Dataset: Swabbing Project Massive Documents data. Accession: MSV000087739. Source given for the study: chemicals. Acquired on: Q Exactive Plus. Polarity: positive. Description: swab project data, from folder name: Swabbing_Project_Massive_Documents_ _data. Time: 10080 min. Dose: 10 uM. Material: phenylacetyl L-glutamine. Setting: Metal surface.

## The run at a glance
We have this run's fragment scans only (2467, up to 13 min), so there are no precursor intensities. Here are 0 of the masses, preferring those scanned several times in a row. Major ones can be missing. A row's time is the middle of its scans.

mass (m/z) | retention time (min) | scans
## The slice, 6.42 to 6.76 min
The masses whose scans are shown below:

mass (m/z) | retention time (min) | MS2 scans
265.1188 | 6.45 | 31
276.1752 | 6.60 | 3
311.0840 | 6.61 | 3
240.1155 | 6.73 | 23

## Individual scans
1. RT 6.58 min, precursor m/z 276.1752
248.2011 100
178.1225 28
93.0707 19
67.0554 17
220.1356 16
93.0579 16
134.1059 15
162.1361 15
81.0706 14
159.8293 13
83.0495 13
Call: Best ion formula, uncertain: C20H22N+. This scan alone may not settle the call.

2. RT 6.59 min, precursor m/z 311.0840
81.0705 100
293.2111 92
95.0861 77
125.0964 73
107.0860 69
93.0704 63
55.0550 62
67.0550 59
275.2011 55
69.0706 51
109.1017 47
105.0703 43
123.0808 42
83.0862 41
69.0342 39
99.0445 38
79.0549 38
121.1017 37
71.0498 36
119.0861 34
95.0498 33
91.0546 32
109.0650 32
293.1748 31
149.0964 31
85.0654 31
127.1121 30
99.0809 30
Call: Fragments with one fitting formula: 119.0861 C9H11+, 109.1017 C8H13+, 107.0860 C8H11+, 105.0703 C8H9+, 95.0861 C7H11+, 95.0498 C6H7O+, 93.0704 C7H9+, 91.0546 C7H7+, 85.0654 C5H9O+, 83.0862 C6H11+, 81.0705 C6H9+, 79.0549 C6H7+, 71.0498 C4H7O+, 69.0706 C5H9+, 69.0342 C4H5O+, 67.0550 C5H7+, 55.0550 C4H7+.

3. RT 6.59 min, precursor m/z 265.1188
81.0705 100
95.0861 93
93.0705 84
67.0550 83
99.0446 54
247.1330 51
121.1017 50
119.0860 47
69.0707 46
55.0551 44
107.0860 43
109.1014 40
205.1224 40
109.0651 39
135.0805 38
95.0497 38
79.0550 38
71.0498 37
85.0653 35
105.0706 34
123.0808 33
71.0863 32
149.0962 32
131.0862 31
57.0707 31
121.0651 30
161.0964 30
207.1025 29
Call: The ion is C13H17N2O4+. This scan alone may not settle the call.
Peak assignments: 207.1025: C12H15O3+ loss of CH2N2O; 161.0964: C11H13O+ loss of C2H4N2O3; 149.0962: C10H13O+ loss of C3H4N2O3; 135.0805: C9H11O+ loss of C4H6N2O3; 131.0862: C10H11+ loss of C3H6N2O4; 123.0808: C8H11O+ loss of C5H6N2O3; 121.0651: C8H9O+ loss of C5H8N2O3; 119.0860: C9H11+ loss of C4H6N2O4; 109.1014: C8H13+ loss of C5H4N2O4; 109.0651: C7H9O+ loss of C6H8N2O3; 107.0860: C8H11+ loss of C5H6N2O4; 105.0706: C8H9+ loss of C5H8N2O4; 99.0446: C5H7O2+ loss of C8H10N2O2; 95.0861: C7H11+ loss of C6H6N2O4; 95.0497: C6H7O+ loss of C7H10N2O3; 93.0705: C7H9+ loss of C6H8N2O4; 85.0653: C5H9O+ loss of C8H8N2O3; 81.0705: C6H9+ loss of C7H8N2O4; 79.0550: C6H7+ loss of C7H10N2O4; 71.0863: C5H11+ loss of C8H6N2O4; 71.0498: C4H7O+ loss of C9H10N2O3; 69.0707: C5H9+ loss of C8H8N2O4; 67.0550: C5H7+ loss of C8H10N2O4; 57.0707: C4H9+; 55.0551: C4H7+

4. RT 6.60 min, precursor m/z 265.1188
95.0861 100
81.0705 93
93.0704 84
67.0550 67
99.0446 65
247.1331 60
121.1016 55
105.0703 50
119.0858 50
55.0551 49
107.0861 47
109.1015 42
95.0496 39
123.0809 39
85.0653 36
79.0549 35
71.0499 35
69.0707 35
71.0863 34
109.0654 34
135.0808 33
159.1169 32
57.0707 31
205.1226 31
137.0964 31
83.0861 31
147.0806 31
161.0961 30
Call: The ion is C13H17N2O4+. This scan alone may not settle the call.
Peak assignments: 161.0961: C11H13O+ loss of C2H4N2O3; 159.1169: C12H15+ loss of CH2N2O4; 147.0806: C10H11O+ loss of C3H6N2O3; 137.0964: C9H13O+ loss of C4H4N2O3; 135.0808: C9H11O+ loss of C4H6N2O3; 123.0809: C8H11O+ loss of C5H6N2O3; 119.0858: C9H11+ loss of C4H6N2O4; 109.1015: C8H13+ loss of C5H4N2O4; 109.0654: C7H9O+ loss of C6H8N2O3; 107.0861: C8H11+ loss of C5H6N2O4; 105.0703: C8H9+ loss of C5H8N2O4; 99.0446: C5H7O2+ loss of C8H10N2O2; 95.0861: C7H11+ loss of C6H6N2O4; 95.0496: C6H7O+ loss of C7H10N2O3; 93.0704: C7H9+ loss of C6H8N2O4; 85.0653: C5H9O+ loss of C8H8N2O3; 83.0861: C6H11+ loss of C7H6N2O4; 81.0705: C6H9+ loss of C7H8N2O4; 79.0549: C6H7+ loss of C7H10N2O4; 71.0863: C5H11+ loss of C8H6N2O4; 71.0499: C4H7O+ loss of C9H10N2O3; 69.0707: C5H9+ loss of C8H8N2O4; 67.0550: C5H7+ loss of C8H10N2O4; 57.0707: C4H9+; 55.0551: C4H7+

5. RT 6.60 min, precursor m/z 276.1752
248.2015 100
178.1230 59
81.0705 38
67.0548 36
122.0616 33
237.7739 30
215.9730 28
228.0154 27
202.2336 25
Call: Best ion formula, uncertain: C20H22N+. This scan alone may not settle the call.

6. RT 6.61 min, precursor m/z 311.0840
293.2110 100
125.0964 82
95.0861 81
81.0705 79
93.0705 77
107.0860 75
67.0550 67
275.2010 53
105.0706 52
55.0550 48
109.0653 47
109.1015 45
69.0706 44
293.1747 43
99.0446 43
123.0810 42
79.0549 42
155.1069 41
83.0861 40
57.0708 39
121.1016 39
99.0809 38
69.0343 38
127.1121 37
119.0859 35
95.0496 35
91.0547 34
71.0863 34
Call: Fragments with one fitting formula: 119.0859 C9H11+, 109.1015 C8H13+, 107.0860 C8H11+, 105.0706 C8H9+, 95.0861 C7H11+, 93.0705 C7H9+, 91.0547 C7H7+, 83.0861 C6H11+, 81.0705 C6H9+, 79.0549 C6H7+, 71.0863 C5H11+, 69.0706 C5H9+, 69.0343 C4H5O+, 67.0550 C5H7+, 57.0708 C4H9+, 55.0550 C4H7+.

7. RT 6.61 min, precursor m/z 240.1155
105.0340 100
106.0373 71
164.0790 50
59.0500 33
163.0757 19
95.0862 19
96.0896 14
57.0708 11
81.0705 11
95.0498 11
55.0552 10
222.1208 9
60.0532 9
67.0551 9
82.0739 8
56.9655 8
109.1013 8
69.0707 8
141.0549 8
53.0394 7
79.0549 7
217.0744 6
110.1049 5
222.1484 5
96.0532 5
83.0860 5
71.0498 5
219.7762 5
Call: C13H19ClNO+; most likely C13H18ClNO as [M+H]+. No structure assigned. This scan alone may not settle the call.
Peak assignments: 109.1013: C8H13+ loss of C5H6ClNO; 105.0340: C7H5O+ loss of C6H14ClN; 95.0862: C7H11+ loss of C6H8ClNO; 95.0498: C6H7O+ loss of C7H12ClN; 83.0860: C6H11+ loss of C7H8ClNO; 81.0705: C6H9+ loss of C7H10ClNO; 79.0549: C6H7+ loss of C7H12ClNO; 71.0498: C4H7O+ loss of C9H12ClN; 69.0707: C5H9+ loss of C8H10ClNO; 67.0551: C5H7+ loss of C8H12ClNO; 59.0500: C3H7O+ loss of C10H12ClN; 57.0708: C4H9+ loss of C9H10ClNO; 55.0552: C4H7+ loss of C9H12ClNO; 53.0394: C4H5+ loss of C9H14ClNO

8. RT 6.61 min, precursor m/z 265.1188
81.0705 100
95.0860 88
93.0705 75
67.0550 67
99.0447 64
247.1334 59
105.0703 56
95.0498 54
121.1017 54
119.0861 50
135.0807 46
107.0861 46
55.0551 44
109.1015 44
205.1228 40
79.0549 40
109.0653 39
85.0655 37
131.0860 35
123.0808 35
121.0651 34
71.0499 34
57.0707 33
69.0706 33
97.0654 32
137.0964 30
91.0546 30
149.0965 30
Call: The ion is C13H17N2O4+. This scan alone may not settle the call.
Peak assignments: 149.0965: C10H13O+ loss of C3H4N2O3; 137.0964: C9H13O+ loss of C4H4N2O3; 135.0807: C9H11O+ loss of C4H6N2O3; 131.0860: C10H11+ loss of C3H6N2O4; 123.0808: C8H11O+ loss of C5H6N2O3; 121.0651: C8H9O+ loss of C5H8N2O3; 119.0861: C9H11+ loss of C4H6N2O4; 109.1015: C8H13+ loss of C5H4N2O4; 109.0653: C7H9O+ loss of C6H8N2O3; 107.0861: C8H11+ loss of C5H6N2O4; 105.0703: C8H9+ loss of C5H8N2O4; 99.0447: C5H7O2+ loss of C8H10N2O2; 97.0654: C6H9O+ loss of C7H8N2O3; 95.0860: C7H11+ loss of C6H6N2O4; 95.0498: C6H7O+ loss of C7H10N2O3; 93.0705: C7H9+ loss of C6H8N2O4; 91.0546: C7H7+ loss of C6H10N2O4; 85.0655: C5H9O+ loss of C8H8N2O3; 81.0705: C6H9+ loss of C7H8N2O4; 79.0549: C6H7+ loss of C7H10N2O4; 71.0499: C4H7O+ loss of C9H10N2O3; 69.0706: C5H9+ loss of C8H8N2O4; 67.0550: C5H7+ loss of C8H10N2O4; 57.0707: C4H9+; 55.0551: C4H7+

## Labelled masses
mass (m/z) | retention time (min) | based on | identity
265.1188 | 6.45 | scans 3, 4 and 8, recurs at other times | probably C13H17N2O4+ (perhaps background, or a peak's tail)
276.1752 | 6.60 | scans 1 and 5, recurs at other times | tentatively C20H22N+ (perhaps background, or a peak's tail)
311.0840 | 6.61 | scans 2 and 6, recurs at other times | unknown (perhaps background, or a peak's tail)
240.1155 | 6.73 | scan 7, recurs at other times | probably C13H18ClNO [M+H]+ (perhaps background, or a peak's tail)